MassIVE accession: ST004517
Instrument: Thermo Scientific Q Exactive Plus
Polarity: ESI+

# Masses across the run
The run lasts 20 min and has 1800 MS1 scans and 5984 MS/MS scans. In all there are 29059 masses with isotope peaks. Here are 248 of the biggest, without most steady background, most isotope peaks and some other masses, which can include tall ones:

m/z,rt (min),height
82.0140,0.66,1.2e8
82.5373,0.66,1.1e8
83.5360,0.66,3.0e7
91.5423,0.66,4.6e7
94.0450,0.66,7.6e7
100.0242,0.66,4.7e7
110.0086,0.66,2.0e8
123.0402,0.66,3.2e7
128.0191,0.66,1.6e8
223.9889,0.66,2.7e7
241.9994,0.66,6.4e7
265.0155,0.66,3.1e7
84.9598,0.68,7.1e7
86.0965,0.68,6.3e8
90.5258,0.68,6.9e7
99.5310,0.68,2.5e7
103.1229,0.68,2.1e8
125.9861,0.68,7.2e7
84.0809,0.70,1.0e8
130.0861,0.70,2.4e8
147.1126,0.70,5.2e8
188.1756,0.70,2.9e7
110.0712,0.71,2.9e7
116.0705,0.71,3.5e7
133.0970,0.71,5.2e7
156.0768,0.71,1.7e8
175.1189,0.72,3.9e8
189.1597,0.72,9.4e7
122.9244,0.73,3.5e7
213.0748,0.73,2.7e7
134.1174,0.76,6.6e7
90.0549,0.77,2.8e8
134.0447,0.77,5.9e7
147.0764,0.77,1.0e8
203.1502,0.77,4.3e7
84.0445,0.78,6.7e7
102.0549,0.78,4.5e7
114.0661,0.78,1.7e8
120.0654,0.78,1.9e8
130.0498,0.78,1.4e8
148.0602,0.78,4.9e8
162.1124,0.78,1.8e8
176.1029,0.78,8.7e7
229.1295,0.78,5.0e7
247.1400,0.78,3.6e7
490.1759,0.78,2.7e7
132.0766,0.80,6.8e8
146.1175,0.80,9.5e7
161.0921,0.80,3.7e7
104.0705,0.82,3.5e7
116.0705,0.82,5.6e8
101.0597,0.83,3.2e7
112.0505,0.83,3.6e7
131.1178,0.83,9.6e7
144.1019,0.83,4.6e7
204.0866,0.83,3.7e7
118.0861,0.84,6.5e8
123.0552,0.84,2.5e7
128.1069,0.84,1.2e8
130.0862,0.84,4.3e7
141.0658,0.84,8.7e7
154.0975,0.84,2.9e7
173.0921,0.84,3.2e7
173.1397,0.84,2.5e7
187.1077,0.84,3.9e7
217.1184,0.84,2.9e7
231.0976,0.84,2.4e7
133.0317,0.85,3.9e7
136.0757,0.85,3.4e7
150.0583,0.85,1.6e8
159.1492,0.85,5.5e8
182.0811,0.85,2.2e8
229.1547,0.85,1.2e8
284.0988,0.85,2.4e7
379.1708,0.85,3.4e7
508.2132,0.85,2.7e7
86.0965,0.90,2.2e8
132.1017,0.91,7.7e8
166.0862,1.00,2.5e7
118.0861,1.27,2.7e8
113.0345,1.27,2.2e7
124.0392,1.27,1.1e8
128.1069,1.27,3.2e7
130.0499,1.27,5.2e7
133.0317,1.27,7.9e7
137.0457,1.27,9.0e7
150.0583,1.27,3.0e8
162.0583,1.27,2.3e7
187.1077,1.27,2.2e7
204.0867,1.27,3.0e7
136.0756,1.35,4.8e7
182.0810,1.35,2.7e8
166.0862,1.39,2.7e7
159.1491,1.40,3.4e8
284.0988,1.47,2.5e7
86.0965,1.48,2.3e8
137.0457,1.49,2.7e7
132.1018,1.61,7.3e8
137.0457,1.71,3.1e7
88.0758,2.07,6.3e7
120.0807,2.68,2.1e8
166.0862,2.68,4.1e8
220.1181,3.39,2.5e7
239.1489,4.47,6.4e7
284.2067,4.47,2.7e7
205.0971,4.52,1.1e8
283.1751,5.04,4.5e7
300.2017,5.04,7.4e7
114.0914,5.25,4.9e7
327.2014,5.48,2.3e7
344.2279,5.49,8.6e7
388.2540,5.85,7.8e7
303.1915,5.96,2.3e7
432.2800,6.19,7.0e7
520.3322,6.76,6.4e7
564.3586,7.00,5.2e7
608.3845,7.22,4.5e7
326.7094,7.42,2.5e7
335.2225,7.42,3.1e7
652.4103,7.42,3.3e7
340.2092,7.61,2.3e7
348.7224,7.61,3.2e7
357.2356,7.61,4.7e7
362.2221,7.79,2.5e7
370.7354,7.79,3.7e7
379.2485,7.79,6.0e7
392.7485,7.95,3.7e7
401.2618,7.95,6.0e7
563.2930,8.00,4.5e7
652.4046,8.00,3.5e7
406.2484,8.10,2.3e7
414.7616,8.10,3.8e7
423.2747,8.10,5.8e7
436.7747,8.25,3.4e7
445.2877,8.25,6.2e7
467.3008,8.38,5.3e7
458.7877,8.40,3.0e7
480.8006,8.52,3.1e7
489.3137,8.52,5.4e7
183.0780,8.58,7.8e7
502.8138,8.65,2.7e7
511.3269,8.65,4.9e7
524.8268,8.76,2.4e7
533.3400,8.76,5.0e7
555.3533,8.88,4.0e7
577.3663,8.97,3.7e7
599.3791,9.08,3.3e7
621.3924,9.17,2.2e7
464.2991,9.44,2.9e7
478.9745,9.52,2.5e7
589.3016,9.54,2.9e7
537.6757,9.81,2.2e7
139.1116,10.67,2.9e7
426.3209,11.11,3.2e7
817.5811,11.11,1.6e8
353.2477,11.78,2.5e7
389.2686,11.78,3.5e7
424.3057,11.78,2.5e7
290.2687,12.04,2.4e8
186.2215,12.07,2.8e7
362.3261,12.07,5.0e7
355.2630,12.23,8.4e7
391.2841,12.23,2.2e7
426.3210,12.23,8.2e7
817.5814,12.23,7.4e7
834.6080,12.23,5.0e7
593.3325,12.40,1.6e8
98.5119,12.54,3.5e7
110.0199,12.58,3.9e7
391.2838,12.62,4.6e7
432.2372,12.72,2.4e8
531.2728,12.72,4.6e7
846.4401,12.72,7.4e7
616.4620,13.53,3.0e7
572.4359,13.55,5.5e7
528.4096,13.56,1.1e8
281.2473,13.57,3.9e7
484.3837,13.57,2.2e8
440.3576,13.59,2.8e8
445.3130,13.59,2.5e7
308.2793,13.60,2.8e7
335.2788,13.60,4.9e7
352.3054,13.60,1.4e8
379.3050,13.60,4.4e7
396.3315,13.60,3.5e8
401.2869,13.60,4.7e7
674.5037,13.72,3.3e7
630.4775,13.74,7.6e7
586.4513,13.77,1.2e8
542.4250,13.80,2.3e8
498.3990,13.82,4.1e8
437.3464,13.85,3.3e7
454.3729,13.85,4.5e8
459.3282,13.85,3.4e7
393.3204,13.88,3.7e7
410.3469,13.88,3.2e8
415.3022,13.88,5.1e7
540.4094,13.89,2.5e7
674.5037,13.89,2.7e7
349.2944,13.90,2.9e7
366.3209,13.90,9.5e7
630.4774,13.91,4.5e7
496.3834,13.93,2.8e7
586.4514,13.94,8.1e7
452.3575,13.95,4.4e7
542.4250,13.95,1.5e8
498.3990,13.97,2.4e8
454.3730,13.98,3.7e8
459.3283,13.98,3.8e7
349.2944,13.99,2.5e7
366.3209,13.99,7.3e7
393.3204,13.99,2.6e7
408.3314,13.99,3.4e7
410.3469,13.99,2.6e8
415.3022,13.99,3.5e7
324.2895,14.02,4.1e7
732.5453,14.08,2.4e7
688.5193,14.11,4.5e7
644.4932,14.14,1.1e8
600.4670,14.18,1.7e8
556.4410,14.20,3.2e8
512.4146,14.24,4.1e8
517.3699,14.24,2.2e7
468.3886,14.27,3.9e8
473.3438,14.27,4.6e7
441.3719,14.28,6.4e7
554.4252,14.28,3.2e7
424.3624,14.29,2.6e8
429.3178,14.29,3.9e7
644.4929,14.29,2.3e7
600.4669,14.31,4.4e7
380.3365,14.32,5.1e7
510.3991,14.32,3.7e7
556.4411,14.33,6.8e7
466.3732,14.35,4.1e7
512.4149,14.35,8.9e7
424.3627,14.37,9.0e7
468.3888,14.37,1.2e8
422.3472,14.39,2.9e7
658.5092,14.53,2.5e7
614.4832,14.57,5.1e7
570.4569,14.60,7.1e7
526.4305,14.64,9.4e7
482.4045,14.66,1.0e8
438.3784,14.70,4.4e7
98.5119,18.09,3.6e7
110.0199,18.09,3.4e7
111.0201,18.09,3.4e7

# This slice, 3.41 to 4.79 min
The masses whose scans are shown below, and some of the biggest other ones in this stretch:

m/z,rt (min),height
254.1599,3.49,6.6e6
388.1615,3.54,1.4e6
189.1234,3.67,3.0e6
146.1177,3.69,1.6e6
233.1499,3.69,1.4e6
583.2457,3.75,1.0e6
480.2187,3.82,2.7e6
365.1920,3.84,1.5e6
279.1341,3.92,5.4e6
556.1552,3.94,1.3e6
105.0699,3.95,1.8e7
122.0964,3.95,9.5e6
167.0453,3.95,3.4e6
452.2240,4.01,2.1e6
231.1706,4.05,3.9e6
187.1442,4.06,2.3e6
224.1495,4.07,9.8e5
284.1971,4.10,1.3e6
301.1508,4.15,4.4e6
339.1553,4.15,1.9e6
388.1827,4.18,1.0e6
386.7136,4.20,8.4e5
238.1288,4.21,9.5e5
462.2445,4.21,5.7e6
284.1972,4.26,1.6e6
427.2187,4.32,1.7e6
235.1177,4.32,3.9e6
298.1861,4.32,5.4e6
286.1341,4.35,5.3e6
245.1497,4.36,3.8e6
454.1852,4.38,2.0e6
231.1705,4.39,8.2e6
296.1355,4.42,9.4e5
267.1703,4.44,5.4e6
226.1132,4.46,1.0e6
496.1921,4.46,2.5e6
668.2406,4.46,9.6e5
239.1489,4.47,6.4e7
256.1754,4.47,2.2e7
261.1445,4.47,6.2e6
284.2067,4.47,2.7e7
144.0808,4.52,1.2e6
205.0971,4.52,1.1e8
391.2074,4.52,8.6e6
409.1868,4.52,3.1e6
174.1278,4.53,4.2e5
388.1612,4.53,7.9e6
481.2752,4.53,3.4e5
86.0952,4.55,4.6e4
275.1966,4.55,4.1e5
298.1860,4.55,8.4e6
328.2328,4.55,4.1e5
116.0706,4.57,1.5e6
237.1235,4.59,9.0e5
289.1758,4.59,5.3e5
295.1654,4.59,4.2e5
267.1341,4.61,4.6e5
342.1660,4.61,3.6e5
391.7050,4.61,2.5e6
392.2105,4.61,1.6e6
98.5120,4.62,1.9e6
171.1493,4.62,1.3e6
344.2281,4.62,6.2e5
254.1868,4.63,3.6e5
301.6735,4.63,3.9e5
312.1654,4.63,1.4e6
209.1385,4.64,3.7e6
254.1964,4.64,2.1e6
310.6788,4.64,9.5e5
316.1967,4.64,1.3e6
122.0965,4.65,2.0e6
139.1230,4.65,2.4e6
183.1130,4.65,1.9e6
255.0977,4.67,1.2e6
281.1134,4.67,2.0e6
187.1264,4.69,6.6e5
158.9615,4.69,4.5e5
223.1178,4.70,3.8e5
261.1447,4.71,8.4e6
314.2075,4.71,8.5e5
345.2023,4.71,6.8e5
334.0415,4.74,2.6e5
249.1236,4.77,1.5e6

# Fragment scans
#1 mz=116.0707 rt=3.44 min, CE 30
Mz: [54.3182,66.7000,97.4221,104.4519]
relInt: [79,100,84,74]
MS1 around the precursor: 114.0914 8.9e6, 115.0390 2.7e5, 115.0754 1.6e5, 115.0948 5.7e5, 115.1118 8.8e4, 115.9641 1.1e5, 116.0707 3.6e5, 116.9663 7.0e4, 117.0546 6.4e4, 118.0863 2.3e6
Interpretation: Tentative composition C5H10NO2+. This scan alone may not settle the call. Some main peaks are unassigned, so the spectrum may be mixed.

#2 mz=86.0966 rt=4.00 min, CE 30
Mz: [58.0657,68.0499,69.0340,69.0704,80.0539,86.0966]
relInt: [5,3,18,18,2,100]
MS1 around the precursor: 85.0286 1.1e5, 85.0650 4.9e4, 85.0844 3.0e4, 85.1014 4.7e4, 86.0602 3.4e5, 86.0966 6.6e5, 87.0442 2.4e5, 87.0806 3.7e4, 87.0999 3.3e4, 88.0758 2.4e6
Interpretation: Ion formula C5H12N+; adduct and structure open. Possibly formed in the source.

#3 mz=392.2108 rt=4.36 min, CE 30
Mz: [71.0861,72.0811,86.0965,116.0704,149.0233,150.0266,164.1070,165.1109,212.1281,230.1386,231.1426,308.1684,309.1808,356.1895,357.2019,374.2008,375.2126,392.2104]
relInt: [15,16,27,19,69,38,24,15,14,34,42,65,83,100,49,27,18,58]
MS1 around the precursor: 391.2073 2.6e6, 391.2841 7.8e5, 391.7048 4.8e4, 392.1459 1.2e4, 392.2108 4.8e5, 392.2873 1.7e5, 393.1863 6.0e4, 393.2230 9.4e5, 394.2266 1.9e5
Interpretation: Likely formula C17H30N2O8 ([M+H]+, ion C17H31N2O8+). Confidence 0.86. Class: Carboxylic acids and derivatives. What was isolated is the M+1 isotope of that ion.

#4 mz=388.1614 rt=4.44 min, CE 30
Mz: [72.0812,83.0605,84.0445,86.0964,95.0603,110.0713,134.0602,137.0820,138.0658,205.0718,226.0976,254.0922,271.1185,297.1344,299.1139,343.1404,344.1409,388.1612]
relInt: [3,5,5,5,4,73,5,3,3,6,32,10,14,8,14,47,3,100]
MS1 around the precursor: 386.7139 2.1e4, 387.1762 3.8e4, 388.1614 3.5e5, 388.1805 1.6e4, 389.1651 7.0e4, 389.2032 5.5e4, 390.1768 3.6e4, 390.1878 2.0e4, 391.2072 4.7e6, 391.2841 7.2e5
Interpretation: Ion formula C18H22N5O5+; adduct and structure open. Confidence 0.96.
Peak assignments: 72.0812 = C4H10N+; 83.0605 = C4H7N2+; 84.0445 = C4H6NO+; 86.0964 = C5H12N+; 95.0603 = C5H7N2+; 110.0713 = C5H8N3+; 134.0602 = C8H8NO+; 137.0820 = C6H9N4+; 138.0658 = C6H8N3O+; 205.0718 = C9H9N4O2+; 226.0976 = C13H12N3O+; 254.0922 = C14H12N3O2+; 271.1185 = C14H15N4O2+; 297.1344 = C16H17N4O2+ (C2H5NO3 lost); 299.1139 = C15H15N4O3+ (C3H7NO2 lost); 343.1404 = C17H19N4O4+ (CH3NO lost); 388.1612 = precursor

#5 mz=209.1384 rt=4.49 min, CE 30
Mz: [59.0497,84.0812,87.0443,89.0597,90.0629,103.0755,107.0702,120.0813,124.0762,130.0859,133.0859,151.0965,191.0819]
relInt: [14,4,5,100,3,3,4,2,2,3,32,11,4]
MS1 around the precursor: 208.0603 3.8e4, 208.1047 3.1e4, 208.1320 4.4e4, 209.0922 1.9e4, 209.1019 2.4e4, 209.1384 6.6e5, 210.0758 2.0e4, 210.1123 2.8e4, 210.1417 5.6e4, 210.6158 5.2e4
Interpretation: Likely formula C9H20O5 ([M+H]+, ion C9H21O5+). Confidence 0.99. Class: Organooxygen compounds.
Structure candidates for C9H20O5 [M+H]+, most likely first: 2-[2-[2-(2-hydroxyethoxy)ethoxy]ethoxy]propan-1-ol, CC(CO)OCCOCCOCCO (in silico), p=0.16; COCCOCCOCCOCCO, p=0.06; other, p=0.78
Peak assignments: 59.0497 = C3H7O+; 87.0443 = C4H7O2+; 89.0597 = C4H9O2+; 107.0702 = C4H11O3+; 151.0965 = C6H15O4+ (C3H6O lost)

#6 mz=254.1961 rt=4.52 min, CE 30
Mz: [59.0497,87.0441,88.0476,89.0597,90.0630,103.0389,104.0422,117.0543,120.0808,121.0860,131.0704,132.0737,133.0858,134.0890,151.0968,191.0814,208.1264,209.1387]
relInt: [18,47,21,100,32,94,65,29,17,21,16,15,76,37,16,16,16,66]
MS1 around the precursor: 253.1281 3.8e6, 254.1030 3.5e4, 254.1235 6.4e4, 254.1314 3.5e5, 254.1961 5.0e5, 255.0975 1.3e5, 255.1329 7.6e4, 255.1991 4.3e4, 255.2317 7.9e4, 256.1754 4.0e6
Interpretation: Tentative composition C11H28NO5+. Confidence 0.50. The spectrum may be mixed.
Peak assignments: 59.0497 = C3H7O+; 87.0441 = C4H7O2+; 89.0597 = C4H9O2+; 103.0389 = C4H7O3+; 117.0543 = C5H9O3+; 121.0860 = C5H13O3+; 131.0704 = C6H11O3+; 151.0968 = C6H15O4+; 209.1387 = C9H21O5+ (C2H7N lost)

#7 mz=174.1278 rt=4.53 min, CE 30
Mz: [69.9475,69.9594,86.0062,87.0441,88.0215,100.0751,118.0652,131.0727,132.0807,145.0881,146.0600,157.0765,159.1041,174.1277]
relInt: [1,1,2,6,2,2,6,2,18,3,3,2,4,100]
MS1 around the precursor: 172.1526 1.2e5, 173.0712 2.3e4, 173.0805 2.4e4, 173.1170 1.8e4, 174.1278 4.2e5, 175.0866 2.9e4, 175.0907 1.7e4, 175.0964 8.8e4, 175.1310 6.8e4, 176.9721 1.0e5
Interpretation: [M+H]+ of C12H15N; best candidate, uncertain: 2,2,4-Trimethyl-1,2-dihydroquinoline, CC1=CC(C)(C)Nc2ccccc21. This scan alone may not settle the call. Confidence 0.53.
Structure candidates for C12H15N [M+H]+, most likely first: 2,2,4-Trimethyl-1,2-dihydroquinoline, CC1=CC(C)(C)Nc2ccccc21, p=0.53; 2,2,3-trimethyl-1H-quinoline, CC1=Cc2ccccc2NC1(C)C, p=0.03; other, p=0.44
Peak assignments: 118.0652 = C8H8N+ (C4H8 lost); 132.0807 = C9H10N+ (C3H6 lost); 145.0881 = C10H11N+•; 159.1041 = C11H13N+•; 174.1277 = precursor

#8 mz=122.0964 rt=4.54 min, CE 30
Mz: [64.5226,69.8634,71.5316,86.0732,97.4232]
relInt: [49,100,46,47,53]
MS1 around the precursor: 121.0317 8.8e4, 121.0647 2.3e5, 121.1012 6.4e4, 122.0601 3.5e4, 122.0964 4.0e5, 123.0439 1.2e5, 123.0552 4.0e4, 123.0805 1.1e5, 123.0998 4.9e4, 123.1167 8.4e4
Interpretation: Ion formula C8H12N+; adduct and structure open. This scan alone may not settle the call. Some main peaks are unassigned, so the spectrum may be mixed.

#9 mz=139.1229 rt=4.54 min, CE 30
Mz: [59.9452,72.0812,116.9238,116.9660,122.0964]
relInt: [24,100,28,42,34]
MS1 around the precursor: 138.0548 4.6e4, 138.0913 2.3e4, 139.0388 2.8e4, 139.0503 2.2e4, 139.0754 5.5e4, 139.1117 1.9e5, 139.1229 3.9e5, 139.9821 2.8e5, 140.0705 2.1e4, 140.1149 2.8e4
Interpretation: Ion formula C8H15N2+; adduct and structure open. Confidence 0.97.
Peak assignments: 72.0812 = C4H10N+ (C4H5N lost); 122.0964 = C8H12N+ (NH3 lost)

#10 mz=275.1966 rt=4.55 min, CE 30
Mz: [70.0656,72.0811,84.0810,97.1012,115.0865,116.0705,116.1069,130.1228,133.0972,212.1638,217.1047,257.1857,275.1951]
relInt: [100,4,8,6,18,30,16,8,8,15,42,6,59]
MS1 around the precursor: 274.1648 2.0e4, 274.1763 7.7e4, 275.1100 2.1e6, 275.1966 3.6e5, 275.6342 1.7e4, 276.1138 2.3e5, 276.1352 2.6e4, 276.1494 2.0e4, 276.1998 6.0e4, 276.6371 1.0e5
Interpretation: Likely formula C13H26N2O4 ([M+H]+, ion C13H27N2O4+). Confidence 0.93. Class: Carboxylic acids and derivatives.
Structure candidates for C13H26N2O4 [M+H]+, most likely first: CCCCCC(O)CC(=O)NC(CCCN)C(=O)O (in silico), p=0.18; other, p=0.82
Peak assignments: 70.0656 = C4H8N+; 72.0811 = C4H10N+; 84.0810 = C5H10N+; 97.1012 = C7H13+; 115.0865 = C5H11N2O+; 116.0705 = C5H10NO2+; 116.1069 = C6H14NO+; 130.1228 = C7H16NO+; 212.1638 = C12H22NO2+ (CH5NO2 lost); 257.1857 = C13H25N2O3+ (H2O lost); 275.1951 = precursor

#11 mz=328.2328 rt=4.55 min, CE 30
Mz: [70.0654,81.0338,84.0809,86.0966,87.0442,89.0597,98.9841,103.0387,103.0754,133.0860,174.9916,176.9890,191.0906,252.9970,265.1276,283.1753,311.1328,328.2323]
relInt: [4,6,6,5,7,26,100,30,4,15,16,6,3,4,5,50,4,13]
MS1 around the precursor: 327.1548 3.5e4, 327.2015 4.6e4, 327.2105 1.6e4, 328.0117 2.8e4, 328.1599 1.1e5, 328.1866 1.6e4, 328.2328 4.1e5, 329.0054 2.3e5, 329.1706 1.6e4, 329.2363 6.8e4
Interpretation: Tentative composition C14H34NO7+. The call may need more than this one scan. Confidence 0.60.
Structure candidates for C14H30O7 [M+NH4]+, most likely first: CCC(CO)(CO)COCCOCCOCCOCCO, p=0.22; other, p=0.78
Peak assignments: 81.0338 = C5H5O+; 87.0442 = C4H7O2+; 89.0597 = C4H9O2+; 103.0387 = C4H7O3+; 103.0754 = C5H11O2+; 283.1753 = C12H27O7+ (C2H7N lost); 328.2323 = precursor

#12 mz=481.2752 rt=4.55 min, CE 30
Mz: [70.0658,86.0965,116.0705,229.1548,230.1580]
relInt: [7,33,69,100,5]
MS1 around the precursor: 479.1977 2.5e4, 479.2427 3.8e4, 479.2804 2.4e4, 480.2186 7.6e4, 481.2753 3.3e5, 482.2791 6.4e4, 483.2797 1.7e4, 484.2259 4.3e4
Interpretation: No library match. Tentative formulas, best first: C21H41N2O10+, score 0.80. Assuming C21H41N2O10+: peaks explained: 229.1548 C11H21N2O3+, 116.0705 C5H10NO2+, 86.0965 C5H12N+, 70.0658 C4H8N+.

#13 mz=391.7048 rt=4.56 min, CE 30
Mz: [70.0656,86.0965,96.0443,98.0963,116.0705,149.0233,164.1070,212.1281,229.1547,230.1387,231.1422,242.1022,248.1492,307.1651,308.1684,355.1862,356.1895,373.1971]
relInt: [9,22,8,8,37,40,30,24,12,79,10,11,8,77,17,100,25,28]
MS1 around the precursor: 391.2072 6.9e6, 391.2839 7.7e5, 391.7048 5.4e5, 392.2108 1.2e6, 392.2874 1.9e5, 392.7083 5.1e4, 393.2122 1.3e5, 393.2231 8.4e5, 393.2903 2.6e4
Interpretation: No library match. No formula scored well. Fragments with one fitting formula: 164.1070 C10H14NO+, 116.0705 C5H10NO2+, 98.0963 C6H12N+, 96.0443 C5H6NO+, 86.0965 C5H12N+, 70.0656 C4H8N+. Possible markers: 86.0965 (leucine or isoleucine immonium). The spectrum may be mixed.

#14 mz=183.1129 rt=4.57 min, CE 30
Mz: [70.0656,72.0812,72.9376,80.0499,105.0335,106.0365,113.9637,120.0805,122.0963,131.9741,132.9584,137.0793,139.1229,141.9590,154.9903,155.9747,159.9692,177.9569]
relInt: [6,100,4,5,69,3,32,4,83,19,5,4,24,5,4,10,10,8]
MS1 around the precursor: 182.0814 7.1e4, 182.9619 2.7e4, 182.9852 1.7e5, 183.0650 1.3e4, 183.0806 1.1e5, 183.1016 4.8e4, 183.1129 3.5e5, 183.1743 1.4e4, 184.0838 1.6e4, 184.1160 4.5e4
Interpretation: Ion formula C9H15N2O2+; adduct and structure open. This ion alone may not settle the call. Confidence 0.98.
Peak assignments: 70.0656 = C4H8N+; 72.0812 = C4H10N+; 80.0499 = C5H6N+; 105.0335 = C7H5O+; 120.0805 = C8H10N+ (CH5NO2 lost); 122.0963 = C8H12N+ (CH3NO2 lost); 139.1229 = C8H15N2+ (CO2 lost)

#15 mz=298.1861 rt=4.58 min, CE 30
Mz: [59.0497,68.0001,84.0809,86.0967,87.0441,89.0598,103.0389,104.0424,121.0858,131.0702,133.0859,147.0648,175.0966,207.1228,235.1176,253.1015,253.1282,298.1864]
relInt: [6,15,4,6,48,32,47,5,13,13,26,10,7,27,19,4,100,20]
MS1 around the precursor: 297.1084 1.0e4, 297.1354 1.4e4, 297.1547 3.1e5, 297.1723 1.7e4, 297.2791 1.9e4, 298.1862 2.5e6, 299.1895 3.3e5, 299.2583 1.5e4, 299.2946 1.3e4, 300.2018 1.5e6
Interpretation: Likely formula C12H24O7 ([M+NH4]+, ion C12H28NO7+). Confidence 0.96. Class: Carboxylic acids and derivatives.
Structure candidates for C12H24O7 [M+NH4]+, most likely first: CCOC(=O)COCCOCCOCCOCCO, p=0.48; other, p=0.52
Peak assignments: 59.0497 = C3H7O+; 87.0441 = C4H7O2+; 89.0598 = C4H9O2+; 103.0389 = C4H7O3+; 121.0858 = C5H13O3+; 131.0702 = C6H11O3+; 147.0648 = C6H11O4+; 207.1228 = C9H19O5+ (C3H9NO2 lost); 235.1176 = C10H19O6+; 253.1282 = C10H21O7+ (C2H7N lost); 298.1864 = precursor

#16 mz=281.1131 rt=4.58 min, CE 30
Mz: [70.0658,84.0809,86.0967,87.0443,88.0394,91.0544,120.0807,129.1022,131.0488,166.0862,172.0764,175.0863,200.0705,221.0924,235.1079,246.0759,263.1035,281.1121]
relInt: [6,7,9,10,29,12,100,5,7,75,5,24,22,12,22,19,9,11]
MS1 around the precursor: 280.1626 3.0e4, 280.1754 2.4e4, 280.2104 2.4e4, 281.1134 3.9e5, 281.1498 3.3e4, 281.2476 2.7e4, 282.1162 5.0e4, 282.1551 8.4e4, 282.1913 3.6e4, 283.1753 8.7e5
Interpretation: Asp-Phe, C13H16N2O5, [M+H]+, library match (level 2). SMILES NC(CC(=O)O)C(=O)NC(Cc1ccccc1)C(=O)O Regioisomers cannot be ruled out by MS2. (Carboxylic acids and derivatives).
Peak assignments: 88.0394 = C3H6NO2+; 91.0544 = C7H7+ benzyl/tropylium; 120.0807 = C8H10N+ phenylalanine immonium; 131.0488 = C9H7O+; 166.0862 = C9H12NO2+; 172.0764 = C11H10NO+; 175.0863 = C10H11N2O+; 200.0705 = C12H10NO2+; 221.0924 = C11H13N2O3+ (C2H4O2 lost); 235.1079 = C12H15N2O3+ (CH2O2 lost); 246.0759 = C13H12NO4+ (H2O + NH3 lost); 263.1035 = C13H15N2O4+ (H2O lost); 281.1121 = precursor

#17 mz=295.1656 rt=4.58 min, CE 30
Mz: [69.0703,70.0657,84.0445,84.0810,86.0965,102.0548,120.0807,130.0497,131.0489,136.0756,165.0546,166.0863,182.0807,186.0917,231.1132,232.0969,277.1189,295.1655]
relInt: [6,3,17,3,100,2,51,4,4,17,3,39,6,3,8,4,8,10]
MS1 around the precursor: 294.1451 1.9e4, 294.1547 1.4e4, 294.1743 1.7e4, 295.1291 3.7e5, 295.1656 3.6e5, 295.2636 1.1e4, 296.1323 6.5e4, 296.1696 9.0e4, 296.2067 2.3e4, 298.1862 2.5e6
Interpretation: Likely formula C15H22N2O4 ([M+H]+, ion C15H23N2O4+). Confidence 0.97. Class: Carboxylic acids and derivatives. The spectrum may be mixed.
Structure candidates for C15H22N2O4 [M+H]+, most likely first: H-Leu-Tyr-OH, CC(C)CC(N)C(=O)NC(Cc1ccc(O)cc1)C(=O)O, p=0.19; Ile-Tyr, CCC(C)C(N)C(=O)NC(Cc1ccc(O)cc1)C(=O)O, p=0.06; other, p=0.75
Peak assignments: 69.0703 = C5H9+; 84.0445 = C4H6NO+; 86.0965 = C5H12N+; 120.0807 = C8H10N+; 136.0756 = C8H10NO+; 166.0863 = C9H12NO2+; 182.0807 = C9H12NO3+; 231.1132 = C13H15N2O2+; 232.0969 = C13H14NO3+; 295.1655 = precursor

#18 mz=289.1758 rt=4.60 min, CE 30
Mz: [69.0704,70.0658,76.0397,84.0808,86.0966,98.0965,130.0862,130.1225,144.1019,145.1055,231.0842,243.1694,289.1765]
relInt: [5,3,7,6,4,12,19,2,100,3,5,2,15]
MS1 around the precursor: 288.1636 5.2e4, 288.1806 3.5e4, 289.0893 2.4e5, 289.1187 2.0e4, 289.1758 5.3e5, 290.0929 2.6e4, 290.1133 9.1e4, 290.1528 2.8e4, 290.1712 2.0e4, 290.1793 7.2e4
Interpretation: Likely formula C13H24N2O5 ([M+H]+, ion C13H25N2O5+). Confidence 0.94. Class: Carboxylic acids and derivatives.
Structure candidates for C13H24N2O5 [M+H]+, most likely first: CCC(C)C(NCC(=O)O)C(=O)NC(C(=O)O)C(C)C (in silico), p=0.06; CCC(C)C(NCC(=O)NC(C(=O)O)C(C)C)C(=O)O (in silico), p=0.04; other, p=0.90
Peak assignments: 69.0704 = C5H9+; 76.0397 = C2H6NO2+; 84.0808 = C5H10N+; 86.0966 = C5H12N+; 98.0965 = C6H12N+; 130.0862 = C6H12NO2+; 144.1019 = C7H14NO2+; 289.1765 = precursor

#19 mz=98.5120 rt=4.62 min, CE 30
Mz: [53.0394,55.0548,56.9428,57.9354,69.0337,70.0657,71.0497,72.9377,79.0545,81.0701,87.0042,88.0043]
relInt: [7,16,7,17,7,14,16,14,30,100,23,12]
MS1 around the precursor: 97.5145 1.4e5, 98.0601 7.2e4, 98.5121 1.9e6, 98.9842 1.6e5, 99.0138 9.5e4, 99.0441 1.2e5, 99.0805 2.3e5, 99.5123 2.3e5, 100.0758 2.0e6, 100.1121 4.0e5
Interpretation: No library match. No formula scored well.

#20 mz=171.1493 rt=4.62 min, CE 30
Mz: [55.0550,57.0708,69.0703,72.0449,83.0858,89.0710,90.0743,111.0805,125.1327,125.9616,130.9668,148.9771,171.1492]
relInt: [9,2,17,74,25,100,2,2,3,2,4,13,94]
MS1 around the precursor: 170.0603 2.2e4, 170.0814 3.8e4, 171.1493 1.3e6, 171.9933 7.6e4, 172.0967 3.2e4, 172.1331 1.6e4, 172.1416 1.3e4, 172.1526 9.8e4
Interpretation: Likely formula C9H18N2O ([M+H]+, ion C9H19N2O+). Confidence 0.89.
Structure candidates for C9H18N2O [M+H]+, most likely first: 3-Cyclohexyl-1,1-dimethylurea, CN(C)C(=O)NC1CCCCC1, p=0.28; other, p=0.72
Peak assignments: 55.0550 = C4H7+; 69.0703 = C5H9+; 72.0449 = C3H6NO+ (C6H13N lost); 83.0858 = C6H11+ (C3H8N2O lost); 89.0710 = C3H9N2O+ (C6H10 lost); 171.1492 = precursor

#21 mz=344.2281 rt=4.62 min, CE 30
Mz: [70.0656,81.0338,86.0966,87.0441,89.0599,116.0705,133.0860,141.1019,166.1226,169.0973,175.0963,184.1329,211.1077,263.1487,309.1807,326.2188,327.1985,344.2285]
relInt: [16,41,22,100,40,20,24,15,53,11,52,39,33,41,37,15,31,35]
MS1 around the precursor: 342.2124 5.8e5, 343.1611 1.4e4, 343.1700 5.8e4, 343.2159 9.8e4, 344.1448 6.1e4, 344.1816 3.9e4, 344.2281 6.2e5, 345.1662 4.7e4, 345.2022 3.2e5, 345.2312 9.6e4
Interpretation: Tentative composition C14H34NO8+. Confidence 0.56.
Peak assignments: 81.0338 = C5H5O+; 87.0441 = C4H7O2+; 89.0599 = C4H9O2+; 166.1226 = C10H16NO+; 175.0963 = C8H15O4+; 184.1329 = C10H18NO2+; 263.1487 = C12H23O6+; 326.2188 = C14H32NO7+ (H2O lost); 344.2285 = precursor

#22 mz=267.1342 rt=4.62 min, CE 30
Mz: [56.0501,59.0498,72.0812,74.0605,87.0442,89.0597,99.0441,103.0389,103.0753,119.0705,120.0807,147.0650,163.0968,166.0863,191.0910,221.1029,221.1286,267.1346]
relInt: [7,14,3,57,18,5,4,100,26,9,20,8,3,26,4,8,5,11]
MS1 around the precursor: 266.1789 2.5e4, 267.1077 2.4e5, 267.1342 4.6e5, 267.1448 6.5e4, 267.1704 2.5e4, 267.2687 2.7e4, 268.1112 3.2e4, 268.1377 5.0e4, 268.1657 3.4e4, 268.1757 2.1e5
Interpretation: [M+H]+ of C13H18N2O4; a weak lead is H-Thr-Phe-OH, CC(O)C(N)C(=O)NC(Cc1ccccc1)C(=O)O or something close to it. Confidence 0.60.
Peak assignments: 56.0501 = C3H6N+; 59.0498 = C3H7O+; 74.0605 = C3H8NO+; 87.0442 = C4H7O2+; 89.0597 = C4H9O2+; 103.0389 = C4H7O3+; 103.0753 = C5H11O2+; 119.0705 = C5H11O3+; 120.0807 = C8H10N+; 147.0650 = C6H11O4+; 166.0863 = C9H12NO2+; 221.1286 = C12H17N2O2+ (CH2O2 lost); 267.1346 = precursor

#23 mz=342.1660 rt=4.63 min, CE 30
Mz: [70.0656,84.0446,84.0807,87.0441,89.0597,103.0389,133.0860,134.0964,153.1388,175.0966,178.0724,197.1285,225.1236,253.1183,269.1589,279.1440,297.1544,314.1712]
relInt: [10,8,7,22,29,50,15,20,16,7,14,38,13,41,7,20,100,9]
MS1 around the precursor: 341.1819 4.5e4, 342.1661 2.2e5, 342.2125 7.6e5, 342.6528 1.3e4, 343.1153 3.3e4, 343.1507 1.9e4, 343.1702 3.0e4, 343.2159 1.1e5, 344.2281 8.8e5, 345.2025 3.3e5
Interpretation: Tentative composition C15H24N3O6+. This ion alone may not settle the call. Confidence 0.60. The spectrum may be mixed.
Peak assignments: 70.0656 = C4H8N+; 84.0446 = C4H6NO+; 84.0807 = C5H10N+; 87.0441 = C4H7O2+; 89.0597 = C4H9O2+; 103.0389 = C4H7O3+; 134.0964 = C9H12N+; 153.1388 = C9H17N2+; 175.0966 = C8H15O4+; 197.1285 = C10H17N2O2+; 225.1236 = C11H17N2O3+; 253.1183 = C12H17N2O4+ (C3H7NO2 lost); 314.1712 = C14H24N3O5+ (CO lost)

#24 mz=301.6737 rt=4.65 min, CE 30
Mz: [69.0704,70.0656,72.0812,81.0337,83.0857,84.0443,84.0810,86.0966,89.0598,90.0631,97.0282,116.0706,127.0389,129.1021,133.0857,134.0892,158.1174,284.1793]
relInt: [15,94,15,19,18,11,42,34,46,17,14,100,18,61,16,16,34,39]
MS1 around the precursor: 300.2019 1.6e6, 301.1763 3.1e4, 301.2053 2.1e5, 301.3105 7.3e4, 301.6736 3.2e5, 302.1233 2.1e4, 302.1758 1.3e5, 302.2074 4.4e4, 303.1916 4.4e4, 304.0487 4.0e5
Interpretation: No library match. No formula scored well. Fragments with one fitting formula: 97.0282 C5H5O2+, 89.0598 C4H9O2+, 86.0966 C5H12N+, 84.0810 C5H10N+, 84.0443 C4H6NO+, 83.0857 C6H11+, 81.0337 C5H5O+, 72.0812 C4H10N+, 70.0656 C4H8N+, 69.0704 C5H9+. Possible markers: 89.0598 (polyethylene glycol unit), 86.0966 (leucine or isoleucine immonium), 84.0810 (lysine or pipecolate immonium). The spectrum may be mixed.

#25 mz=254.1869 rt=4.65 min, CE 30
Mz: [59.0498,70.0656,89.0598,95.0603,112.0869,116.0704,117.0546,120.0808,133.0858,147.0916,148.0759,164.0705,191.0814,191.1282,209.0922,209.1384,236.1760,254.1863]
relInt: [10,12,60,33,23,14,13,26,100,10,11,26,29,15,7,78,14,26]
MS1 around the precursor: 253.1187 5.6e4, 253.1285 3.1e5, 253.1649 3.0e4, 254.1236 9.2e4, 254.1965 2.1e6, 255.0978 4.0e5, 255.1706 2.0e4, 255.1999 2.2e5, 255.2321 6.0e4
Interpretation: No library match. No formula scored well. Fragments with one fitting formula: 120.0808 C8H10N+, 116.0704 C5H10NO2+, 112.0869 C5H10N3+, 95.0603 C5H7N2+, 89.0598 C4H9O2+, 70.0656 C4H8N+, 59.0498 C3H7O+. Possible markers: 120.0808 (phenylalanine immonium), 89.0598 (polyethylene glycol unit). The spectrum may be mixed.

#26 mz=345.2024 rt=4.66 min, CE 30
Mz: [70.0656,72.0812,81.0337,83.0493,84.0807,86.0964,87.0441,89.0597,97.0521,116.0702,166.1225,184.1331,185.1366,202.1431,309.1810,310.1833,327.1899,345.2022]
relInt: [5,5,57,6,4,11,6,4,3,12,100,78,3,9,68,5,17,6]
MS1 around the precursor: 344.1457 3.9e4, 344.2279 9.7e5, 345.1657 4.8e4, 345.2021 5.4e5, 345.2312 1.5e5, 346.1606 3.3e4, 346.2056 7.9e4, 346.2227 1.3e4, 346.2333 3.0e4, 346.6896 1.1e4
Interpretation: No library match. Tentative formulas, best first: C16H29N2O6+, score 0.90. The first would be C16H28N2O6 as [M+H]+. Assuming C16H29N2O6+: assigned ions: 309.1810 C16H25N2O4+, 202.1431 C10H20NO3+, 184.1331 C10H18NO2+, 166.1225 C10H16NO+, 116.0702 C5H10NO2+, 87.0441 C4H7O2+, 86.0964 C5H12N+, 83.0493 C5H7O+, 81.0337 C5H5O+, 72.0812 C4H10N+, 70.0656 C4H8N+. Precursor loses 2 H2O to 309.1810.

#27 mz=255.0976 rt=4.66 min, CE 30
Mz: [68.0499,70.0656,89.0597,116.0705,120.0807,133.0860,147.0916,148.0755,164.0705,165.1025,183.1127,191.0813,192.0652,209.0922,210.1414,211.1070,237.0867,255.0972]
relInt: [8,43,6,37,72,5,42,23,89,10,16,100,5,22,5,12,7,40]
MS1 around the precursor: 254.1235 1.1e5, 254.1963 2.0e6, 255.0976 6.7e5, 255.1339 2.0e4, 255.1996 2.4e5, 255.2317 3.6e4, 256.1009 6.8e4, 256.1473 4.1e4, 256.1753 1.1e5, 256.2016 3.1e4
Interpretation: Ion formula C11H15N2O5+; adduct and structure open. Confidence 0.99. Class: Carboxylic acids and derivatives.
Peak assignments: 68.0499 = C4H6N+; 70.0656 = C4H8N+; 89.0597 = C4H9O2+; 116.0705 = C5H10NO2+; 120.0807 = C8H10N+; 147.0916 = C9H11N2+; 148.0755 = C9H10NO+; 164.0705 = C9H10NO2+ (C2H5NO3 lost); 165.1025 = C9H13N2O+ (C2H2O4 lost); 183.1127 = C9H15N2O2+ (C2O3 lost); 191.0813 = C10H11N2O2+ (CH2O2 + H2O lost); 192.0652 = C10H10NO3+ (CH5NO2 lost); 209.0922 = C10H13N2O3+ (CH2O2 lost); 211.1070 = C10H15N2O3+ (CO2 lost); 237.0867 = C11H13N2O4+ (H2O lost); 255.0972 = precursor

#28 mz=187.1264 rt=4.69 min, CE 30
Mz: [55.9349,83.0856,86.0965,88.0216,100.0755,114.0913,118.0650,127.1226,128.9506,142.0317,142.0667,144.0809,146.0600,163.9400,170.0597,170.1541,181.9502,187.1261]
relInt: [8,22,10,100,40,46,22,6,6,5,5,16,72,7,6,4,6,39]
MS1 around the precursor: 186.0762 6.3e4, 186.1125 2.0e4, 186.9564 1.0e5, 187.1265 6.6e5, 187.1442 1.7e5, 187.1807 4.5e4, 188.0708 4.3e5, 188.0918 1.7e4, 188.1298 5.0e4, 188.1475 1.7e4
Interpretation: Ion formula C9H19N2S+; adduct and structure open. This scan alone may not settle the call. Some main peaks are unassigned, so the spectrum may be mixed.

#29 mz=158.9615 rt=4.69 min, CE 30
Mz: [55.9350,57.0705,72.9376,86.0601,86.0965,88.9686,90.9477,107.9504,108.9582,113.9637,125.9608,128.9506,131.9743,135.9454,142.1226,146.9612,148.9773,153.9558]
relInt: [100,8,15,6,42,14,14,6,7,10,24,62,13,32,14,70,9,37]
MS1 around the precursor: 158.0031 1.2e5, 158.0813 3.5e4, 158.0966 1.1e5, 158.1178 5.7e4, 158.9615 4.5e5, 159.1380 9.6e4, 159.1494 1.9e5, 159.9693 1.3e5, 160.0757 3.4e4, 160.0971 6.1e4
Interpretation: Reads as salt cluster ion. Confidence 0.80.

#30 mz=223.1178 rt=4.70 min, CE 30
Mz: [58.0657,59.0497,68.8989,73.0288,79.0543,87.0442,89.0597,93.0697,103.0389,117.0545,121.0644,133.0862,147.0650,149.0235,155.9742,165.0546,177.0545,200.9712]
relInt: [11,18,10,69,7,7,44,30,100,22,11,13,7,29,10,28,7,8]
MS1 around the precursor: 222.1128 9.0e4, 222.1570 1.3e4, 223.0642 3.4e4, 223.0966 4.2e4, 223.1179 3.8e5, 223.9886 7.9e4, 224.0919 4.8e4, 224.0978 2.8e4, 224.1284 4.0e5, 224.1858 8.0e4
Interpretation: Likely 2-[2-[2-(2-hydroxyethoxy)ethoxy]ethoxy]ethyl formate, O=COCCOCCOCCOCCO (C9H18O6, [M+H]+). Confidence 0.70.
Structure candidates for C9H18O6 [M+H]+, most likely first: 2-[2-[2-(2-hydroxyethoxy)ethoxy]ethoxy]ethyl formate, O=COCCOCCOCCOCCO, p=0.70; other, p=0.30
Peak assignments: 59.0497 = C3H7O+; 73.0288 = C3H5O2+; 79.0543 = C6H7+; 87.0442 = C4H7O2+; 89.0597 = C4H9O2+; 93.0697 = C7H9+; 103.0389 = C4H7O3+; 117.0545 = C5H9O3+; 121.0644 = C8H9O+; 147.0650 = C6H11O4+ (C3H8O2 lost)

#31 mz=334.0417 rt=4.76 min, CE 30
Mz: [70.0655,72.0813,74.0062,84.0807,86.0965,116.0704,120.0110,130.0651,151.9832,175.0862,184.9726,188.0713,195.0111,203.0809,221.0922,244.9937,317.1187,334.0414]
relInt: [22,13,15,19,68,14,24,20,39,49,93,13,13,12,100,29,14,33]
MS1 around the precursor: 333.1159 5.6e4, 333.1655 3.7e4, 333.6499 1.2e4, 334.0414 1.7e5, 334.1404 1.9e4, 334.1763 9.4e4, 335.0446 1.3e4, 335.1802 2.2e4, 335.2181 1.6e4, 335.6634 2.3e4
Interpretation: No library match. No formula scored well. Fragments with one fitting formula: 130.0651 C9H8N+, 116.0704 C5H10NO2+, 86.0965 C5H12N+, 84.0807 C5H10N+, 72.0813 C4H10N+, 70.0655 C4H8N+. Possible markers: 130.0651 (indole methylene), 86.0965 (leucine or isoleucine immonium), 84.0807 (lysine or pipecolate immonium).

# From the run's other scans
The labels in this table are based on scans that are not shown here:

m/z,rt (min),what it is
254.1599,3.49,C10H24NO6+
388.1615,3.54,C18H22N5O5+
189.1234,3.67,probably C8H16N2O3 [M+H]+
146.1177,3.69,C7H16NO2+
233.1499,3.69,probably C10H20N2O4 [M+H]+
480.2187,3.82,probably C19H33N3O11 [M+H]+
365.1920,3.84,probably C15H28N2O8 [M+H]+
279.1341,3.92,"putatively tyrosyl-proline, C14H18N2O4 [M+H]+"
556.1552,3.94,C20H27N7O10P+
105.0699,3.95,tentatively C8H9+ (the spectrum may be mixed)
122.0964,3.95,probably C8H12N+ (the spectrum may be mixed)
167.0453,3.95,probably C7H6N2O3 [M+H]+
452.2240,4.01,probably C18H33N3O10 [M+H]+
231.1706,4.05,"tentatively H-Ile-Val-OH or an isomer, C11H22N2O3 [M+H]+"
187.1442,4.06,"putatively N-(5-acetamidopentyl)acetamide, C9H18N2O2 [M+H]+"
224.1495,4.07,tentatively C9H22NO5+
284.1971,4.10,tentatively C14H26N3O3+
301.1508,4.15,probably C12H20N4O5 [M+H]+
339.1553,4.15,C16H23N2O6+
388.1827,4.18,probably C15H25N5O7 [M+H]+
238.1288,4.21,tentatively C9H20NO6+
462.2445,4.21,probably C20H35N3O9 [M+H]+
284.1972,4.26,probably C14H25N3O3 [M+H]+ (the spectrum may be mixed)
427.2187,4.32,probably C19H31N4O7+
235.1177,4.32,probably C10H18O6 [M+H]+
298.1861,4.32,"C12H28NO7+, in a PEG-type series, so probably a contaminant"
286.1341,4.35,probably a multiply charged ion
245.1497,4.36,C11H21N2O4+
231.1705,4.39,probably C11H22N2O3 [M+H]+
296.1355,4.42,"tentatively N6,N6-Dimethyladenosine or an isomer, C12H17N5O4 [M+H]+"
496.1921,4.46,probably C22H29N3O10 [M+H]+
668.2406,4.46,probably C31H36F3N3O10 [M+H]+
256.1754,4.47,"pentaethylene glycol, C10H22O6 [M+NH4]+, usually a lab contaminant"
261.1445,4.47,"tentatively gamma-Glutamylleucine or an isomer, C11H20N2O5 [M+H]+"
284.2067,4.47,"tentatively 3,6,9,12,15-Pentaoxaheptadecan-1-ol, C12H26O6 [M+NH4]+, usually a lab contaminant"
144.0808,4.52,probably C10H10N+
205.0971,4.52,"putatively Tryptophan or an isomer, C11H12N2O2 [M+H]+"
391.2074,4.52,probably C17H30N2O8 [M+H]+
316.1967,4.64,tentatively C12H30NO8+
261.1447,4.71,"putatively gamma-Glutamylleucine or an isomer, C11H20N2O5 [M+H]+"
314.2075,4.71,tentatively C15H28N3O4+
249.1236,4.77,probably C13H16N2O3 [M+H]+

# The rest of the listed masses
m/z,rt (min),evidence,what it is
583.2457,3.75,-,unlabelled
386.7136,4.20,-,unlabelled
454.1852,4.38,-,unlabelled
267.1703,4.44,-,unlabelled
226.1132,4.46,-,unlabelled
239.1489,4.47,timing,"probably [M+H]+ of the molecule that gives 256.1754 (pentaethylene glycol), usually a lab contaminant"
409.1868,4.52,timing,probably [2M+H]+ of the molecule that gives 205.0971 (putatively Tryptophan or an isomer)
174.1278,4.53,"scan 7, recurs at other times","tentatively 2,2,4-Trimethyl-1,2-dihydroquinoline, C12H15N [M+H]+, usually a lab contaminant (perhaps background, or a peak's tail)"
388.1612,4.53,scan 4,C18H22N5O5+
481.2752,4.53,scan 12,unlabelled
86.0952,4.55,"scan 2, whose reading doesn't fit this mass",unlabelled
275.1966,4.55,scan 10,probably C13H26N2O4 [M+H]+
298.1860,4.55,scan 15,"probably C12H24O7 [M+NH4]+, in a PEG-type series, so probably a contaminant"
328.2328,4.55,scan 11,tentatively C14H34NO7+
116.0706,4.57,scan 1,tentatively C5H10NO2+ (the spectrum may be mixed)
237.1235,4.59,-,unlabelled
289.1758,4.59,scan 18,probably C13H24N2O5 [M+H]+
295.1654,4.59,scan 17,probably C15H22N2O4 [M+H]+ (the spectrum may be mixed)
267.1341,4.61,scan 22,"tentatively H-Thr-Phe-OH or an isomer, C13H18N2O4 [M+H]+"
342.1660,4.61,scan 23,tentatively C15H24N3O6+ (the spectrum may be mixed)
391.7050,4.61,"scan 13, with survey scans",probably an isotope peak of 391.2074
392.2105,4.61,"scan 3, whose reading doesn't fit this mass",unlabelled
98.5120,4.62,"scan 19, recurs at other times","unlabelled (perhaps background, or a peak's tail)"
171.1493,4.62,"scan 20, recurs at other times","probably C9H18N2O [M+H]+ (perhaps background, or a peak's tail)"
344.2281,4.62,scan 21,tentatively C14H34NO8+
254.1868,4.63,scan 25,unlabelled
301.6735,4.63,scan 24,unlabelled
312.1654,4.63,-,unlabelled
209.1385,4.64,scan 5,probably C9H20O5 [M+H]+
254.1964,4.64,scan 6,tentatively C11H28NO5+ (the spectrum may be mixed)
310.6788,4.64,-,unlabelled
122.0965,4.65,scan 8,probably C8H12N+ (the spectrum may be mixed)
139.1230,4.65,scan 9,C8H15N2+
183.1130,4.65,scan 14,probably C9H15N2O2+
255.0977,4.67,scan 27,C11H15N2O5+
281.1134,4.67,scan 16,"putatively Asp-Phe, C13H16N2O5 [M+H]+"
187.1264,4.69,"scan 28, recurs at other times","probably C9H19N2S+ (the spectrum may be mixed) (perhaps background, or a peak's tail)"
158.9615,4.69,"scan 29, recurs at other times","probably a salt cluster ion (perhaps background, or a peak's tail)"
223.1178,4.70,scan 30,"likely 2-[2-[2-(2-hydroxyethoxy)ethoxy]ethoxy]ethyl formate, C9H18O6 [M+H]+, usually a lab contaminant"
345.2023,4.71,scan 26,unlabelled
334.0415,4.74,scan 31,unlabelled

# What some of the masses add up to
- At 4.47 min, 2 masses probably come from one molecule, pentaethylene glycol (C10H22O6), usually a lab contaminant: 256.1754 [M+NH4]+ and 239.1489 [M+H]+.
- At 4.52 min, 2 masses probably come from one molecule, putatively Tryptophan or an isomer (C11H12N2O2): 205.0971 [M+H]+ and 409.1868 [2M+H]+.